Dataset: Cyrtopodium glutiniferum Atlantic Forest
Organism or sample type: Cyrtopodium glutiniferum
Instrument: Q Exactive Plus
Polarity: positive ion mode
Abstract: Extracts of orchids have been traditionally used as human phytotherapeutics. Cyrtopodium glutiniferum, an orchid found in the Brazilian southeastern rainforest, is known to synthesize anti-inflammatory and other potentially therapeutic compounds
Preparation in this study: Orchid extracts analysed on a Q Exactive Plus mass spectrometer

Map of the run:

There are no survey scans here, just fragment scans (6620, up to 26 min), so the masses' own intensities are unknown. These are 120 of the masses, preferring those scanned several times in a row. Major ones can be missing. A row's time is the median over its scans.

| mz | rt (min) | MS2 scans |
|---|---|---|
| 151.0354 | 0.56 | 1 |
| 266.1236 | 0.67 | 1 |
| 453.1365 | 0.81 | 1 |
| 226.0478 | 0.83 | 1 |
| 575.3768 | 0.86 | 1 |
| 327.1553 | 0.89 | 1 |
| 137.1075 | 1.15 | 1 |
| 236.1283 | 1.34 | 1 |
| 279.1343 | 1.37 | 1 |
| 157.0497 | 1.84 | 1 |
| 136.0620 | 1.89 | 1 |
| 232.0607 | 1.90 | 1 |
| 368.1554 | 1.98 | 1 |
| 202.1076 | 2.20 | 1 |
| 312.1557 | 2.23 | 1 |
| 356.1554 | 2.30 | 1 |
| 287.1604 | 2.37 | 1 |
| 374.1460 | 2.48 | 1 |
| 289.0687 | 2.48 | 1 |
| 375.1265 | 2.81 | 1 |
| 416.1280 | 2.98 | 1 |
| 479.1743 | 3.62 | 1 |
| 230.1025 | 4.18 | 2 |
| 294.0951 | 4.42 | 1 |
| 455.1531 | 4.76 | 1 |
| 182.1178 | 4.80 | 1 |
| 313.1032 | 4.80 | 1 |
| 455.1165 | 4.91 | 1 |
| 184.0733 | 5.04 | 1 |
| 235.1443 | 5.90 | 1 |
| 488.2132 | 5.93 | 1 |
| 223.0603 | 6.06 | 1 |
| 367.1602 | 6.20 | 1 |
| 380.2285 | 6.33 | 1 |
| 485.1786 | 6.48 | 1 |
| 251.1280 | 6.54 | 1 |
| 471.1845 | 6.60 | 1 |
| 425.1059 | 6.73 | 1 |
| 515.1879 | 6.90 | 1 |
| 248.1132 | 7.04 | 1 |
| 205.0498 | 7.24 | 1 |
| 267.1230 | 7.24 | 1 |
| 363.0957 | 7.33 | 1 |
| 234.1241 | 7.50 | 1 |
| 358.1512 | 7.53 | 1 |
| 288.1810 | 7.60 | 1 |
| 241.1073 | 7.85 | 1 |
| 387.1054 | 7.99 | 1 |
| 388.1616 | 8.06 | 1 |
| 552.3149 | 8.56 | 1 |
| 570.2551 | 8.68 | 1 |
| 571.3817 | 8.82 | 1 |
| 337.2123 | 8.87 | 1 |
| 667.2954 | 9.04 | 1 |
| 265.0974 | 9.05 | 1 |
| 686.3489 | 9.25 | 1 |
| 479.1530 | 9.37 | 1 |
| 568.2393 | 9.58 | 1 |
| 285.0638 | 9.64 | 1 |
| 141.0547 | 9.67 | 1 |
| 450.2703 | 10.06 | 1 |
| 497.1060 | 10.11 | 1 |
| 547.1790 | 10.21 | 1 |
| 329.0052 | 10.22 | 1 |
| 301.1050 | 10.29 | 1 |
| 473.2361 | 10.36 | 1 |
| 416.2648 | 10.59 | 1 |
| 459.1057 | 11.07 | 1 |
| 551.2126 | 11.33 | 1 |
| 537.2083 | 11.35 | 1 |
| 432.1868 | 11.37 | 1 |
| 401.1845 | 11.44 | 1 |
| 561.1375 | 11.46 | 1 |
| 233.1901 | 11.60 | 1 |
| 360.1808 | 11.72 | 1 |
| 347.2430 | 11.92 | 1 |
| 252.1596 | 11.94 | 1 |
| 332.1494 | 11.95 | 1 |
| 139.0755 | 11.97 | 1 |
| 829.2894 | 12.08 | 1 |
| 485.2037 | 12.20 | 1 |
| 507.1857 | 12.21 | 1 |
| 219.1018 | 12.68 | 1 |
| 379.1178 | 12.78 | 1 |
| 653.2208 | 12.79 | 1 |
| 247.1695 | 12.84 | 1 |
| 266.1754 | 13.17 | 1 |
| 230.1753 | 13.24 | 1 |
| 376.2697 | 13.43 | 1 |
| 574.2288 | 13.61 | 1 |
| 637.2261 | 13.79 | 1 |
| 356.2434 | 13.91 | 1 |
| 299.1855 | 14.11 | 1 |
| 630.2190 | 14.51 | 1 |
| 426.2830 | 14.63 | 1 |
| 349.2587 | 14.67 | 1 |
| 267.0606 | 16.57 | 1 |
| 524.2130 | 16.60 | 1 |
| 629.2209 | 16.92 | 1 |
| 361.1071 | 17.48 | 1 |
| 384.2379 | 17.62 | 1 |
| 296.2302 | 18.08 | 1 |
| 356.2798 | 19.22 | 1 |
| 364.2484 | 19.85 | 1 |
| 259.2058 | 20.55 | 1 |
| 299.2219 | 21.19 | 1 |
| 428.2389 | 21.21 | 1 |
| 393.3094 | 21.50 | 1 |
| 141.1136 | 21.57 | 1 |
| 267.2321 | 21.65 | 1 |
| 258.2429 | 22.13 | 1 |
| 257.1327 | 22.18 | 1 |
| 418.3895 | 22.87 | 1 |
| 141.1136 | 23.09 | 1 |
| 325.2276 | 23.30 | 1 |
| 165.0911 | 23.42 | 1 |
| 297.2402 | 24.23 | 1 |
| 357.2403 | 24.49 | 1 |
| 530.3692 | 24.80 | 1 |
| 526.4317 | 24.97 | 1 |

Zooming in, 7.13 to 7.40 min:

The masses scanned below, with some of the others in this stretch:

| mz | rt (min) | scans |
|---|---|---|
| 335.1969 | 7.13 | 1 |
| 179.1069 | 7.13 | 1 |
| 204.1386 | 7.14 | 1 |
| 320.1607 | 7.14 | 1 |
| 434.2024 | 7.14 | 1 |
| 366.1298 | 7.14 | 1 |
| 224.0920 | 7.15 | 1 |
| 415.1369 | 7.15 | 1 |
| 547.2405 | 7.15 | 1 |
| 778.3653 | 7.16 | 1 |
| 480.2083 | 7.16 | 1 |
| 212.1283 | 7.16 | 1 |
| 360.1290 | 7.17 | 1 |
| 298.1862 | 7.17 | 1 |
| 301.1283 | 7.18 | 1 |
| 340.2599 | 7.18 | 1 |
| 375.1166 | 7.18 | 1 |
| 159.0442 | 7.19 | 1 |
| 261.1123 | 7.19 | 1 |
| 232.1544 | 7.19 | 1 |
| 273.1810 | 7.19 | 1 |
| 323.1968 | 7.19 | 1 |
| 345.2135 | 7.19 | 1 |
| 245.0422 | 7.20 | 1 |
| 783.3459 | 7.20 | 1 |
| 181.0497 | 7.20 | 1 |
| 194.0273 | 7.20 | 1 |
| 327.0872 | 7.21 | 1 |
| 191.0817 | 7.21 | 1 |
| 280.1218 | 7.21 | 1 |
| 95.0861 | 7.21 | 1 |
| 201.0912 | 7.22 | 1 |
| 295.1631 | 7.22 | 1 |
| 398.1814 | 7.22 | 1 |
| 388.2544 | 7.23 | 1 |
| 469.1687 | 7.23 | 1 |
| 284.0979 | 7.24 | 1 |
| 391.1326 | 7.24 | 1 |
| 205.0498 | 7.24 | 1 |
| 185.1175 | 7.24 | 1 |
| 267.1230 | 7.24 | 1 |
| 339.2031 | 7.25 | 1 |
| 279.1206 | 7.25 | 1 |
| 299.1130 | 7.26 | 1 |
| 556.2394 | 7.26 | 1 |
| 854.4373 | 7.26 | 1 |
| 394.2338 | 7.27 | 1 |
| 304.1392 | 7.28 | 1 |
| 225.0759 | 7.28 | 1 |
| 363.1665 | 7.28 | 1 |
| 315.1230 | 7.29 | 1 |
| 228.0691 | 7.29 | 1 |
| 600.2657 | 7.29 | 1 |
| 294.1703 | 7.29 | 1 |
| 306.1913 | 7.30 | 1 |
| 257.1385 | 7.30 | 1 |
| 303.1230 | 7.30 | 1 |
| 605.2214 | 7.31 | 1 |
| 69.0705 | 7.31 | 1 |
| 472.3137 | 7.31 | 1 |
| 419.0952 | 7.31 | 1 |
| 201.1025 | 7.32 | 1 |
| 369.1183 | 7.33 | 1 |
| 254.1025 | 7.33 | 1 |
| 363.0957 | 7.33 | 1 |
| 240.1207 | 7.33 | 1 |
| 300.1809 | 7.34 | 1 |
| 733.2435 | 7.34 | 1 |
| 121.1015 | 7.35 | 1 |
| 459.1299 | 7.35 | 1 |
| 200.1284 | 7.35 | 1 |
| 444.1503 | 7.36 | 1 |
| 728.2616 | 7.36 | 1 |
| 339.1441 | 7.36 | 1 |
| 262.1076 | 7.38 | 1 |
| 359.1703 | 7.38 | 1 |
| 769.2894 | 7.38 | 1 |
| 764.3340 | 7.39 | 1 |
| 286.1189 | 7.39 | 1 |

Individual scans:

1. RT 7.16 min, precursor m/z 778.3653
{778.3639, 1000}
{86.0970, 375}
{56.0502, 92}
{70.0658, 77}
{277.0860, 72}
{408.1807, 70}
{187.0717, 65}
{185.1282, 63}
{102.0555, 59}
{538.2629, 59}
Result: By mass alone: 102.0555 C4H8NO2+, 86.0970 C5H12N+, 70.0658 C4H8N+, 56.0502 C3H6N+. Commonly read as 86.0970 (leucine or isoleucine immonium), 70.0658 (proline immonium), though other structures fit.

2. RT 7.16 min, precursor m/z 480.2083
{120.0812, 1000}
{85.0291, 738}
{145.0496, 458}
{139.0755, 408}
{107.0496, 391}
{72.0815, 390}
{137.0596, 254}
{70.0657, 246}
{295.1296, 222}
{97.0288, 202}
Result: Composition C20H34NO12+; not identified further. (p = 1.00).
Annotated peaks: m/z 145.0496 C6H9O4+ | m/z 139.0755 C8H11O2+ | m/z 137.0596 C8H9O2+ | m/z 107.0496 C7H7O+ | m/z 97.0288 C5H5O2+ | m/z 85.0291 C4H5O2+

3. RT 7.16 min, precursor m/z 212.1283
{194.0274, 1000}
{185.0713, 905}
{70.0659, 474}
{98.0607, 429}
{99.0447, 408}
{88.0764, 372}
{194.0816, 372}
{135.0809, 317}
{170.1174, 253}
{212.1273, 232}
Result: Best ion formula, uncertain: C11H18NO3+. (p = 0.82).
Annotated peaks: m/z 212.1273 C11H18NO3+ precursor | m/z 170.1174 C9H16NO2+ | m/z 135.0809 C9H11O+ | m/z 99.0447 C5H7O2+ | m/z 98.0607 C5H8NO+ | m/z 88.0764 C4H10NO+ | m/z 70.0659 C4H8N+

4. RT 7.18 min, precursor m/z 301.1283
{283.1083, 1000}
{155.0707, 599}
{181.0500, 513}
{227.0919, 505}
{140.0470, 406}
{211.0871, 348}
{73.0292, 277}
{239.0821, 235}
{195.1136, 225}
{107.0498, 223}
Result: Precursor loses C6H10O4 to 155.0707. By mass alone: 155.0707 C8H11O3+, 107.0498 C7H7O+.

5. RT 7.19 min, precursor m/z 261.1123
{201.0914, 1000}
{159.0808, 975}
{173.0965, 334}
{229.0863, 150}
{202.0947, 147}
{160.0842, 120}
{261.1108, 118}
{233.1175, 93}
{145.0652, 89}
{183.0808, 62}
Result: Composition C15H17O4+; not identified further. (p = 0.97).
Annotated peaks: m/z 261.1108 C15H17O4+ precursor | m/z 233.1175 C14H17O3+ | m/z 229.0863 C14H13O3+ | m/z 201.0914 C13H13O2+ | m/z 183.0808 C13H11O+ | m/z 173.0965 C12H13O+ | m/z 159.0808 C11H11O+ | m/z 145.0652 C10H9O+

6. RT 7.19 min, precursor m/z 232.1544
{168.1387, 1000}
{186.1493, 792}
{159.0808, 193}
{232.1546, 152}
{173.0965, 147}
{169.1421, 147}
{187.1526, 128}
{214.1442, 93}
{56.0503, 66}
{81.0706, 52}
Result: Composition C11H22NO4+; not identified further. (p = 1.00). Likely class: Carboxylic acids and derivatives.
Annotated peaks: m/z 232.1546 C11H22NO4+ precursor | m/z 214.1442 C11H20NO3+ | m/z 186.1493 C10H20NO2+ | m/z 168.1387 C10H18NO+ | m/z 81.0706 C6H9+ | m/z 56.0503 C3H6N+

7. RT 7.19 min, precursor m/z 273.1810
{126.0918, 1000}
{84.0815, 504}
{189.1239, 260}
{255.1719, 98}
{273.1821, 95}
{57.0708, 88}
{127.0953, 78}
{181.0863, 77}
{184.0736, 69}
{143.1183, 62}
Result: Ion C13H25N2O4+, likely [M+H]+ of C13H24N2O4; structure open. (p = 0.97). Likely class: Carboxylic acids and derivatives.
Possible structures for C13H24N2O4 [M+H]+ (probability): 0.15 CCCCC(=O)NC(CCCCNC(C)=O)C(=O)O (in silico) | 0.10 2-acetamido-6-(pentanoylamino)hexanoic acid, CCCCC(=O)NCCCCC(NC(C)=O)C(=O)O | 0.03 CC(=O)NCCCCC(NC(=O)CC(C)C)C(=O)O (in silico) | 0.72 something else
Annotated peaks: m/z 273.1821 C13H25N2O4+ precursor | m/z 255.1719 C13H23N2O3+ | m/z 189.1239 C8H17N2O3+ | m/z 181.0863 C10H13O3+ | m/z 143.1183 C7H15N2O+ | m/z 126.0918 C7H12NO+ | m/z 84.0815 C5H10N+ | m/z 57.0708 C4H9+

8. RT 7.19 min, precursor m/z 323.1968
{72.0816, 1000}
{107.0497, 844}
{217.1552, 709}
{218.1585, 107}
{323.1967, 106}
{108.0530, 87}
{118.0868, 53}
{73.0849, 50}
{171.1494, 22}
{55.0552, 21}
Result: Ion C17H27N2O4+, likely [M+H]+ of C17H26N2O4; structure open. (p = 0.99). Likely class: Carboxylic acids and derivatives.
Annotated peaks: m/z 323.1967 C17H27N2O4+ precursor | m/z 217.1552 C10H21N2O3+ | m/z 118.0868 C5H12NO2+ | m/z 107.0497 C7H7O+ | m/z 72.0816 C4H10N+

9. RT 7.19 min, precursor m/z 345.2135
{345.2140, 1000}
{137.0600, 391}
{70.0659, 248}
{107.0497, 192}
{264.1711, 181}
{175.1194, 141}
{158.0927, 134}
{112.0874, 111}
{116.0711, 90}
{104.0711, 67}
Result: Ion C15H29N4O5+, likely [M+H]+ of C15H28N4O5; structure open. (p = 0.97).
Possible structures for C15H28N4O5 [M+H]+ (probability): 0.21 N=C(N)NCCCC(NC(=O)CCCCCCCC(=O)O)C(=O)O (in silico) | 0.79 something else
Annotated peaks: m/z 345.2140 C15H29N4O5+ precursor | m/z 264.1711 C14H22N3O2+ | m/z 175.1194 C6H15N4O2+ | m/z 158.0927 C6H12N3O2+ | m/z 137.0600 C8H9O2+ | m/z 116.0711 C5H10NO2+ | m/z 112.0874 C5H10N3+ | m/z 107.0497 C7H7O+ | m/z 104.0711 C4H10NO2+ | m/z 70.0659 C4H8N+

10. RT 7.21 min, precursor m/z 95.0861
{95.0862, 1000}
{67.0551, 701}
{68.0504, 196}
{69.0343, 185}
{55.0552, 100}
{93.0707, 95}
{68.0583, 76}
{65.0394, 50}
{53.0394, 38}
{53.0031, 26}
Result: Precursor loses C2H4 to 67.0551. By mass alone: 93.0707 C7H9+.

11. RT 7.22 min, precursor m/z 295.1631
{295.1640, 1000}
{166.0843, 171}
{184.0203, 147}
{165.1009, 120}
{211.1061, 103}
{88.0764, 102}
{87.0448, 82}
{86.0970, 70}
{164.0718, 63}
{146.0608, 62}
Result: Ion C13H24N2NaO4+, likely [M+Na]+ of C13H24N2O4; structure open. (p = 0.91). Likely class: Carboxylic acids and derivatives. This scan alone may not settle the call.
Possible structures for C13H24N2O4 [M+Na]+ (probability): 0.14 CCCCC(=O)NC(CCCCNC(C)=O)C(=O)O (in silico) | 0.05 CC(=O)NCCCCC(NC(=O)CC(C)C)C(=O)O (in silico) | 0.81 something else
Annotated peaks: m/z 295.1640 C13H24N2NaO4+ precursor | m/z 211.1061 C8H16N2NaO3+ | m/z 166.0843 C7H13NNaO2+ | m/z 165.1009 C7H14N2NaO+ | m/z 146.0608 C9H8NO+ | m/z 88.0764 C4H10NO+ | m/z 87.0448 C4H7O2+ | m/z 86.0970 C5H12N+

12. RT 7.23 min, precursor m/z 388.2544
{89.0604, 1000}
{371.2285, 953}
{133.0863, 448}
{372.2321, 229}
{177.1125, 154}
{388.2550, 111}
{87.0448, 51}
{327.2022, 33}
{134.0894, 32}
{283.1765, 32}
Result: C16H34O9, seen as [M+NH4]+; assigned to Octaethylene glycol, OCCOCCOCCOCCOCCOCCOCCOCCO. (p = 0.91). Likely class: Organooxygen compounds.
Possible structures for C16H34O9 [M+NH4]+ (probability): 0.91 Octaethylene glycol, OCCOCCOCCOCCOCCOCCOCCOCCO | 0.09 something else
Annotated peaks: m/z 388.2550 C16H38NO9+ precursor | m/z 371.2285 C16H35O9+ | m/z 177.1125 C8H17O4+ (piece *CCOCCOCCOCCO) | m/z 133.0863 C6H13O3+ (piece *CCOCCOCCO) | m/z 89.0604 C4H9O2+ (piece *CCOCCO) | m/z 87.0448 C4H7O2+

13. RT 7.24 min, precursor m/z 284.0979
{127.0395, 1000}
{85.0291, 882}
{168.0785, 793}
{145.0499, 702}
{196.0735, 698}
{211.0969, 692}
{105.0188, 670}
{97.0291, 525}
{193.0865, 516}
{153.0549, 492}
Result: Ion C9H18NO9+, likely [M+NH4]+ of C9H14O9; structure open. This scan alone may not settle the call. (p = 0.84).
Possible structures for C9H14O9 [M+NH4]+ (probability): 0.31 O=C(O)CC(=O)OCC1OC(O)C(O)C(O)C1O | 0.69 something else
Annotated peaks: m/z 153.0549 C8H9O3+ | m/z 145.0499 C6H9O4+ | m/z 127.0395 C6H7O3+ | m/z 105.0188 C3H5O4+ | m/z 97.0291 C5H5O2+ | m/z 85.0291 C4H5O2+

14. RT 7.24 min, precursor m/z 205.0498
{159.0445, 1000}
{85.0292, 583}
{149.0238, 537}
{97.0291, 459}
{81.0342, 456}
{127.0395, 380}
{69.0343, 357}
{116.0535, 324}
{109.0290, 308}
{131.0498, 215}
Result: Composition C11H9O4+; not identified further. (p = 1.00).
Annotated peaks: m/z 159.0445 C10H7O2+ | m/z 149.0238 C8H5O3+ | m/z 131.0498 C9H7O+ | m/z 109.0290 C6H5O2+ | m/z 97.0291 C5H5O2+ | m/z 85.0292 C4H5O2+ | m/z 81.0342 C5H5O+ | m/z 69.0343 C4H5O+

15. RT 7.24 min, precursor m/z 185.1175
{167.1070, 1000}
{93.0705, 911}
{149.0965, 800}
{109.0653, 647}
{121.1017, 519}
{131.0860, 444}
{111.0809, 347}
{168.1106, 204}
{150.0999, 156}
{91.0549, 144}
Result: Composition C10H17O3+; not identified further. (p = 1.00).
Annotated peaks: m/z 167.1070 C10H15O2+ | m/z 149.0965 C10H13O+ | m/z 131.0860 C10H11+ | m/z 121.1017 C9H13+ | m/z 111.0809 C7H11O+ | m/z 109.0653 C7H9O+ | m/z 93.0705 C7H9+ | m/z 91.0549 C7H7+

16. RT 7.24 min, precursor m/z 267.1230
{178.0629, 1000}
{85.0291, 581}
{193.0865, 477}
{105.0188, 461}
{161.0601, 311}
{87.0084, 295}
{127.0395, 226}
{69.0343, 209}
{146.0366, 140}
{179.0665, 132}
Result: Ion C14H19O5+, likely [M+H]+ of C14H18O5; structure open. (p = 0.89).
Annotated peaks: m/z 193.0865 C11H13O3+ | m/z 178.0629 C10H10O3+• | m/z 161.0601 C10H9O2+ | m/z 146.0366 C9H6O2+• | m/z 127.0395 C6H7O3+ | m/z 105.0188 C3H5O4+ | m/z 87.0084 C3H3O3+ | m/z 85.0291 C4H5O2+ | m/z 69.0343 C4H5O+

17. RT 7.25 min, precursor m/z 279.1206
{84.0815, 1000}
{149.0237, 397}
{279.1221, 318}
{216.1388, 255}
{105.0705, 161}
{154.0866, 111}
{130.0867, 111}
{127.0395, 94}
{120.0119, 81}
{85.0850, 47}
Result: By mass alone: 154.0866 C8H12NO2+, 130.0867 C6H12NO2+, 127.0395 C6H7O3+, 105.0705 C8H9+, 84.0815 C5H10N+. Commonly read as 84.0815 (lysine or pipecolate immonium), though other structures fit.

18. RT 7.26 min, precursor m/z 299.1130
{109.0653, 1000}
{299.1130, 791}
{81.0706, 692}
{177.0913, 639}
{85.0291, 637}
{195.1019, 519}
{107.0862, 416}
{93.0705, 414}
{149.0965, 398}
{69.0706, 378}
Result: Ion C14H19O7+, likely [M+H]+ of C14H18O7; structure open. (p = 0.85).
Annotated peaks: m/z 299.1130 C14H19O7+ precursor | m/z 195.1019 C11H15O3+ | m/z 177.0913 C11H13O2+ | m/z 149.0965 C10H13O+ | m/z 109.0653 C7H9O+ | m/z 107.0862 C8H11+ | m/z 93.0705 C7H9+ | m/z 85.0291 C4H5O2+ | m/z 81.0706 C6H9+ | m/z 69.0706 C5H9+

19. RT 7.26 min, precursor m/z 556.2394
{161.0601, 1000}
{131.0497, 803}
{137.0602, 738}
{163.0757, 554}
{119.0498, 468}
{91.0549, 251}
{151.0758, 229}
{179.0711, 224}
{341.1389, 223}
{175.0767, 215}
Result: Composition C26H38NO12+; not identified further. (p = 1.00).
Annotated peaks: m/z 179.0711 C10H11O3+ | m/z 175.0767 C11H11O2+ | m/z 163.0757 C10H11O2+ | m/z 161.0601 C10H9O2+ | m/z 151.0758 C9H11O2+ | m/z 137.0602 C8H9O2+ | m/z 131.0497 C9H7O+ | m/z 119.0498 C8H7O+ | m/z 91.0549 C7H7+

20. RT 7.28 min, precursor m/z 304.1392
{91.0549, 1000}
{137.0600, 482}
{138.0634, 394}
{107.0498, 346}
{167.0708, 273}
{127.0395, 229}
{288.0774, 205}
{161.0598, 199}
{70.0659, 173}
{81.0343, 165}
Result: Best ion formula, uncertain: C13H22NO7+. (p = 0.84).
Annotated peaks: m/z 167.0708 C9H11O3+ | m/z 161.0598 C10H9O2+ | m/z 137.0600 C8H9O2+ | m/z 127.0395 C6H7O3+ | m/z 107.0498 C7H7O+ | m/z 91.0549 C7H7+ | m/z 81.0343 C5H5O+ | m/z 70.0659 C4H8N+

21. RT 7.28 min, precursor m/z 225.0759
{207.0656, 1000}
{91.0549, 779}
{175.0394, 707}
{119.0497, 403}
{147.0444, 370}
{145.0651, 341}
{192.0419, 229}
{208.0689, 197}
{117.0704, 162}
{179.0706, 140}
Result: Formula C11H12O5, ion [M+H]+. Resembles Sinapic acid (COc1cc(C=CC(=O)O)cc(OC)c1O) but not peak for peak; possibly an isomer.
Annotated peaks: m/z 207.0656 C11H11O4+ | m/z 192.0419 C10H8O4+• | m/z 179.0706 C10H11O3+ | m/z 175.0394 C10H7O3+ | m/z 147.0444 C9H7O2+ | m/z 119.0497 C8H7O+ | m/z 91.0549 C7H7+

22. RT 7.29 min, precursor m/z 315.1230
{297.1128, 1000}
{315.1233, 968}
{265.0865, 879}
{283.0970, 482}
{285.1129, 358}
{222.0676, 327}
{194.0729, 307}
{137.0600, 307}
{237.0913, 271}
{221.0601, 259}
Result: Composition C18H19O5+; not identified further. (p = 1.00).
Annotated peaks: m/z 315.1233 C18H19O5+ precursor | m/z 297.1128 C18H17O4+ | m/z 285.1129 C17H17O4+ | m/z 283.0970 C17H15O4+ | m/z 265.0865 C17H13O3+ | m/z 237.0913 C16H13O2+ | m/z 222.0676 C15H10O2+• | m/z 221.0601 C15H9O2+ | m/z 194.0729 C14H10O+• | m/z 137.0600 C8H9O2+

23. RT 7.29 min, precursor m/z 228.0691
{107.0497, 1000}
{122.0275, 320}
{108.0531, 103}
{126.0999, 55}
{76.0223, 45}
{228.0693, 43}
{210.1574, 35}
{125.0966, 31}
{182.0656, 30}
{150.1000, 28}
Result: Ion C10H14NO3S+, likely [M+H]+ of C10H13NO3S; structure open. (p = 0.99). Likely class: Carboxylic acids and derivatives.
Possible structures for C10H13NO3S [M+H]+ (probability): 0.12 2-[(2-hydroxyphenyl)methylamino]-3-sulfanylpropanoic acid, O=C(O)C(CS)NCc1ccccc1O | 0.88 something else
Annotated peaks: m/z 228.0693 C10H14NO3S+ precursor | m/z 122.0275 C3H8NO2S+ | m/z 107.0497 C7H7O+ | m/z 76.0223 C2H6NS+

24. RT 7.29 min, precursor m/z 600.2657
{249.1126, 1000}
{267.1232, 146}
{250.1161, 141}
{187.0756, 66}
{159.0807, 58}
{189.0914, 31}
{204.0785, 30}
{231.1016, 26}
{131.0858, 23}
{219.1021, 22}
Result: Lyoniresinol 9'-glucoside, C28H38O13, [M+NH4]+, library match (level 2). SMILES COc1cc(C2c3c(cc(OC)c(O)c3OC)CC(CO)C2COC2OC(CO)C(O)C(O)C2O)cc(OC)c1O The spectrum does not separate it from COc1cc(C2c3cc(OC)c(OC4OC(CO)C(O)C(O)C4O)c(OC)c3CC(CO)C2CO)cc(OC)c1O.
Annotated peaks: m/z 267.1232 C14H19O5+ | m/z 249.1126 C14H17O4+ | m/z 231.1016 C14H15O3+ | m/z 219.1021 C13H15O3+ | m/z 189.0914 C12H13O2+ | m/z 187.0756 C12H11O2+ | m/z 159.0807 C11H11O+ | m/z 131.0858 C10H11+

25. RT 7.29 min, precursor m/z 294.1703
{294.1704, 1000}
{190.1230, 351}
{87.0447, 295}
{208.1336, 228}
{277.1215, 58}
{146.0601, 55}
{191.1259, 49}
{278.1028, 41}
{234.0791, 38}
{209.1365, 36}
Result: Composition C16H24NO4+; not identified further. (p = 0.98).
Annotated peaks: m/z 294.1704 C16H24NO4+ precursor | m/z 208.1336 C12H18NO2+ | m/z 190.1230 C12H16NO+ | m/z 146.0601 C9H8NO+ | m/z 87.0447 C4H7O2+

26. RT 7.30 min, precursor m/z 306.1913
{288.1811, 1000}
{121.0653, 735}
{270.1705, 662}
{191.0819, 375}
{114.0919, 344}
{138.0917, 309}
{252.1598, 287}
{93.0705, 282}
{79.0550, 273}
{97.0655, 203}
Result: Ion C14H28NO6+, likely [M+H]+ of C14H27NO6; structure open. (p = 0.98).
Annotated peaks: m/z 288.1811 C14H26NO5+ | m/z 270.1705 C14H24NO4+ | m/z 252.1598 C14H22NO3+ | m/z 138.0917 C8H12NO+ | m/z 121.0653 C8H9O+ | m/z 114.0919 C6H12NO+ | m/z 97.0655 C6H9O+ | m/z 93.0705 C7H9+ | m/z 79.0550 C6H7+

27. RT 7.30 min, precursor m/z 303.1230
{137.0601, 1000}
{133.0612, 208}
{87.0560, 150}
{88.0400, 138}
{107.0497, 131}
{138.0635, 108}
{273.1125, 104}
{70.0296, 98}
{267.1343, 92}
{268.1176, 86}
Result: Composition C17H19O5+; not identified further. (p = 0.93).
Annotated peaks: m/z 273.1125 C16H17O4+ | m/z 137.0601 C8H9O2+ | m/z 107.0497 C7H7O+

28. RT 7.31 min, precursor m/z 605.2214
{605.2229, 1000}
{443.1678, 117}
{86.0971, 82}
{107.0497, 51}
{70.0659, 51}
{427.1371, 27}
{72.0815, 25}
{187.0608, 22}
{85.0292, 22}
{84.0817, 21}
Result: Elutes with scan 24, and the two masses fit one molecule, C28H38O13, as [M+NH4]+ there and [M+Na]+ here. From this scan alone: By mass alone: 107.0497 C7H7O+, 86.0971 C5H12N+, 85.0292 C4H5O2+, 72.0815 C4H10N+. Commonly read as 86.0971 (leucine or isoleucine immonium), though other structures fit.

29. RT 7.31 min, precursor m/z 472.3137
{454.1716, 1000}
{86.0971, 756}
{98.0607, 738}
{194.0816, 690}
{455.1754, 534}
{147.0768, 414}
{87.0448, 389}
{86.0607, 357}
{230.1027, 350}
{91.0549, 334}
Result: Ion C22H42N5O6+, likely [M+H]+ of C22H41N5O6; structure open. This scan alone may not settle the call. (p = 0.87).
Annotated peaks: m/z 230.1027 C10H16NO5+ | m/z 194.0816 C10H12NO3+ | m/z 147.0768 C5H11N2O3+ | m/z 98.0607 C5H8NO+ | m/z 91.0549 C7H7+ | m/z 87.0448 C4H7O2+ | m/z 86.0971 C5H12N+ | m/z 86.0607 C4H8NO+

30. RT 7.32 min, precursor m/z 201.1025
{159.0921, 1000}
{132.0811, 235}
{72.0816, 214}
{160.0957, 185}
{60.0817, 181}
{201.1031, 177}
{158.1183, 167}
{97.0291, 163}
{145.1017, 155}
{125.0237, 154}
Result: Composition C12H13N2O+; not identified further. (p = 0.99).
Annotated peaks: m/z 201.1031 C12H13N2O+ precursor | m/z 159.0921 C10H11N2+ | m/z 145.1017 C11H13+ | m/z 132.0811 C9H10N+

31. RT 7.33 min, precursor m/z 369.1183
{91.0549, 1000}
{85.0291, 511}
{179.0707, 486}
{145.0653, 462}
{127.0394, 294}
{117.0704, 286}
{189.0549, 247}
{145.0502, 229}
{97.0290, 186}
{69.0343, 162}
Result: Composition C17H21O9+; not identified further. (p = 0.99).
Annotated peaks: m/z 189.0549 C11H9O3+ | m/z 179.0707 C10H11O3+ | m/z 145.0653 C10H9O+ | m/z 145.0502 C6H9O4+ | m/z 127.0394 C6H7O3+ | m/z 117.0704 C9H9+ | m/z 97.0290 C5H5O2+ | m/z 91.0549 C7H7+ | m/z 85.0291 C4H5O2+ | m/z 69.0343 C4H5O+

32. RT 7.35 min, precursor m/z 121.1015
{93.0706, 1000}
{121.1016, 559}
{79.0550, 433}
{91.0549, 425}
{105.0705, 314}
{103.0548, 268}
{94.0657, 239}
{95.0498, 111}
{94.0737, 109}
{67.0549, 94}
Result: Composition C9H13+; not identified further. (p = 0.96).
Annotated peaks: m/z 121.1016 C9H13+ precursor | m/z 105.0705 C8H9+ | m/z 93.0706 C7H9+ | m/z 91.0549 C7H7+ | m/z 79.0550 C6H7+ | m/z 67.0549 C5H7+

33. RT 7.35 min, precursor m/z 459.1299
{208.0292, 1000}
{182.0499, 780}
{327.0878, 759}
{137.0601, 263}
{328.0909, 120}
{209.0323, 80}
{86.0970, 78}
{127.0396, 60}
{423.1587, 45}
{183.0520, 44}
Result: Likely CSc1nc(NC(=O)NC(C(=O)O)C(C)O)c2ncn(C3OC(CO)C(O)C3O)c2n1 (C16H22N6O8S, [M+H]+). (p = 0.73). Likely class: Purine nucleosides.
Possible structures for C16H22N6O8S [M+H]+ (probability): 0.73 CSc1nc(NC(=O)NC(C(=O)O)C(C)O)c2ncn(C3OC(CO)C(O)C3O)c2n1 | 0.27 something else
Annotated peaks: m/z 327.0878 C11H15N6O4S+ (piece *n1cnc2c(NC(=O)NC(C(=O)O)C(C)O)nc(SC)nc21) | m/z 182.0499 C6H8N5S+ | m/z 127.0396 C6H7O3+ | m/z 86.0970 C5H12N+

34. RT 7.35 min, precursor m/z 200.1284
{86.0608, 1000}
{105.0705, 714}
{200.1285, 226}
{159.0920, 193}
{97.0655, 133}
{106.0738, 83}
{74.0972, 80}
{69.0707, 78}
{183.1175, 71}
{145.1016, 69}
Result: Composition C10H18NO3+; not identified further. (p = 0.98).
Annotated peaks: m/z 200.1285 C10H18NO3+ precursor | m/z 105.0705 C8H9+ | m/z 97.0655 C6H9O+ | m/z 86.0608 C4H8NO+ | m/z 74.0972 C4H12N+ | m/z 69.0707 C5H9+

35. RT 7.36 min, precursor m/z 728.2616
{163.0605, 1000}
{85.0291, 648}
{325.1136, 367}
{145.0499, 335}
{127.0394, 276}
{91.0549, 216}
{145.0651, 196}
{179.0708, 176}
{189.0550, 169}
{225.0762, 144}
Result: Composition C29H46NO20+; not identified further. (p = 0.97). Likely class: Organooxygen compounds.
Annotated peaks: m/z 325.1136 C12H21O10+ | m/z 225.0762 C11H13O5+ | m/z 189.0550 C11H9O3+ | m/z 179.0708 C10H11O3+ | m/z 163.0605 C6H11O5+ | m/z 145.0651 C10H9O+ | m/z 145.0499 C6H9O4+ | m/z 127.0394 C6H7O3+ | m/z 91.0549 C7H7+ | m/z 85.0291 C4H5O2+

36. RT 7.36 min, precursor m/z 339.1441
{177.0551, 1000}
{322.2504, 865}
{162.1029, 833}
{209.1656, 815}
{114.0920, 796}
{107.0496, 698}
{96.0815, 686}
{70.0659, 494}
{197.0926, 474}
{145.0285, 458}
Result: By mass alone: 162.1029 C9H12N3+, 114.0920 C6H12NO+, 107.0496 C7H7O+, 96.0815 C6H10N+.

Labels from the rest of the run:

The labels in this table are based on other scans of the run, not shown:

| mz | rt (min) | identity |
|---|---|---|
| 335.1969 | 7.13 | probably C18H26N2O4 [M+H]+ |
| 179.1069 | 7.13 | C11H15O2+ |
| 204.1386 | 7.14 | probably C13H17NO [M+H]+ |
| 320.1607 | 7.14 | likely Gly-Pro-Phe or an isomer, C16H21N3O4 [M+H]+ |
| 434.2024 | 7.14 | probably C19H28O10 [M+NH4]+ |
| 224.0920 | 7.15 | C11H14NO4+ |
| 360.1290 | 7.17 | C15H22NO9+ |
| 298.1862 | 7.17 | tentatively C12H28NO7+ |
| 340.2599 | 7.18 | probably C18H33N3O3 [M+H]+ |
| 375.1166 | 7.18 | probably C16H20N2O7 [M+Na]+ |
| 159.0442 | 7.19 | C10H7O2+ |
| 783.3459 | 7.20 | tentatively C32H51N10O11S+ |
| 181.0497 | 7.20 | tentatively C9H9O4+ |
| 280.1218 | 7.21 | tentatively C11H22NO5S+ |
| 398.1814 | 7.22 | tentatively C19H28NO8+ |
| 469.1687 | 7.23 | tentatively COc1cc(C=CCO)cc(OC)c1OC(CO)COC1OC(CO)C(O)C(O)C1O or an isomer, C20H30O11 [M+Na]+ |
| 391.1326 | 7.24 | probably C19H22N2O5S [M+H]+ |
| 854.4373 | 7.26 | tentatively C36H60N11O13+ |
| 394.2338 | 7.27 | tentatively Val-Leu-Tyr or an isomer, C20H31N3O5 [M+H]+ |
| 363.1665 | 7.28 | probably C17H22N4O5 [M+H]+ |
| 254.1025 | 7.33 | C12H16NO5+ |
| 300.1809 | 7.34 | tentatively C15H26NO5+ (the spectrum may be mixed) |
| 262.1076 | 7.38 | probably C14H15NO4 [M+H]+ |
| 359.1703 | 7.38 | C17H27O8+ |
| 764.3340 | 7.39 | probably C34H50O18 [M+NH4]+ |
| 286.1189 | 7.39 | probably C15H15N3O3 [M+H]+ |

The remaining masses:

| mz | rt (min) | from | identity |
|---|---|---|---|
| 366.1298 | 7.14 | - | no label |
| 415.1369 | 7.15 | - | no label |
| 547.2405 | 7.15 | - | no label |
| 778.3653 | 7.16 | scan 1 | no label |
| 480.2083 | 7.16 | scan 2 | C20H34NO12+ |
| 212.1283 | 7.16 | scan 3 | tentatively C11H18NO3+ |
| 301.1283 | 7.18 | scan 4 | no label |
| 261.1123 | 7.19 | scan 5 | C15H17O4+ |
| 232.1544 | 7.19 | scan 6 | C11H22NO4+ |
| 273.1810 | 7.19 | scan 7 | probably C13H24N2O4 [M+H]+ |
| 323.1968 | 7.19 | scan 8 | probably C17H26N2O4 [M+H]+ |
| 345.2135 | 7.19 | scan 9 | probably C15H28N4O5 [M+H]+ |
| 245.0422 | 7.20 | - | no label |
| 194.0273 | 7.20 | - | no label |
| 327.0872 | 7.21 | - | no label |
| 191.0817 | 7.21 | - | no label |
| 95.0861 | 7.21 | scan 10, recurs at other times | no label (perhaps background, or a peak's tail) |
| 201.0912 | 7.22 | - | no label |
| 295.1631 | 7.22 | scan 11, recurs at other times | probably C13H24N2O4 [M+Na]+ (perhaps background, or a peak's tail) |
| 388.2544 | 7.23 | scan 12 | Octaethylene glycol, C16H34O9 [M+NH4]+, usually a lab contaminant |
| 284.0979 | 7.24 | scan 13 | probably C9H14O9 [M+NH4]+ |
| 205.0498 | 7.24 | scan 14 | C11H9O4+ |
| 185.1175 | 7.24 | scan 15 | C10H17O3+ |
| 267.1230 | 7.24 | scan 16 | probably C14H18O5 [M+H]+ |
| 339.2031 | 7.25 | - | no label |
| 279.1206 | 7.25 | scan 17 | no label |
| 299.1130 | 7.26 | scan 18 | probably C14H18O7 [M+H]+ |
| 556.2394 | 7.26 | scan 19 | C26H38NO12+ |
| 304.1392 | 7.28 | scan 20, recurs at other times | tentatively C13H22NO7+ (perhaps background, or a peak's tail) |
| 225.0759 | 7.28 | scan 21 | tentatively Sinapic acid or an isomer, C11H12O5 [M+H]+ |
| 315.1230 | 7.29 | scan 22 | C18H19O5+ |
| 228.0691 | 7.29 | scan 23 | probably C10H13NO3S [M+H]+ |
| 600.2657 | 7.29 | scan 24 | putatively Lyoniresinol 9'-glucoside or an isomer, C28H38O13 [M+NH4]+ |
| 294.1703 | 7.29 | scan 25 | C16H24NO4+ |
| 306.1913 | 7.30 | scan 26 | probably C14H27NO6 [M+H]+ |
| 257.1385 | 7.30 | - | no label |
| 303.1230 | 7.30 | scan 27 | C17H19O5+ |
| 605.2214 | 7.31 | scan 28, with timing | probably [M+Na]+ of the molecule that gives 600.2657 (putatively Lyoniresinol 9'-glucoside or an isomer) |
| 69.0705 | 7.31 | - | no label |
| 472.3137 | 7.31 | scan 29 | probably C22H41N5O6 [M+H]+ |
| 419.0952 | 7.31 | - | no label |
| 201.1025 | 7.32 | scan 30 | C12H13N2O+ |
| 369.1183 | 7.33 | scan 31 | C17H21O9+ |
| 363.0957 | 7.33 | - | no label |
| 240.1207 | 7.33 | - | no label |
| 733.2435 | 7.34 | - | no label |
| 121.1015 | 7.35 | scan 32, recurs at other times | C9H13+ (perhaps background, or a peak's tail) |
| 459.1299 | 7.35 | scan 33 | likely CSc1nc(NC(=O)NC(C(=O)O)C(C)O)c2ncn(C3OC(CO)C(O)C3O)c2n1, C16H22N6O8S [M+H]+ |
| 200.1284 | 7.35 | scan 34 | C10H18NO3+ |
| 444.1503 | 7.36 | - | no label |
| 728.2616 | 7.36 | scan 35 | C29H46NO20+ |
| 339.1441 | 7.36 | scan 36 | no label |
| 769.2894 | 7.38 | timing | probably [M+Na]+ of the molecule that gives 764.3340 (C34H50O18) |

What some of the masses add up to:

- At 7.29 min, 2 masses probably come from one molecule, putatively Lyoniresinol 9'-glucoside or an isomer (C28H38O13): 600.2657 [M+NH4]+ and 605.2214 [M+Na]+.
- At 7.39 min, 2 masses probably come from one molecule, C34H50O18: 764.3340 [M+NH4]+ and 769.2894 [M+Na]+.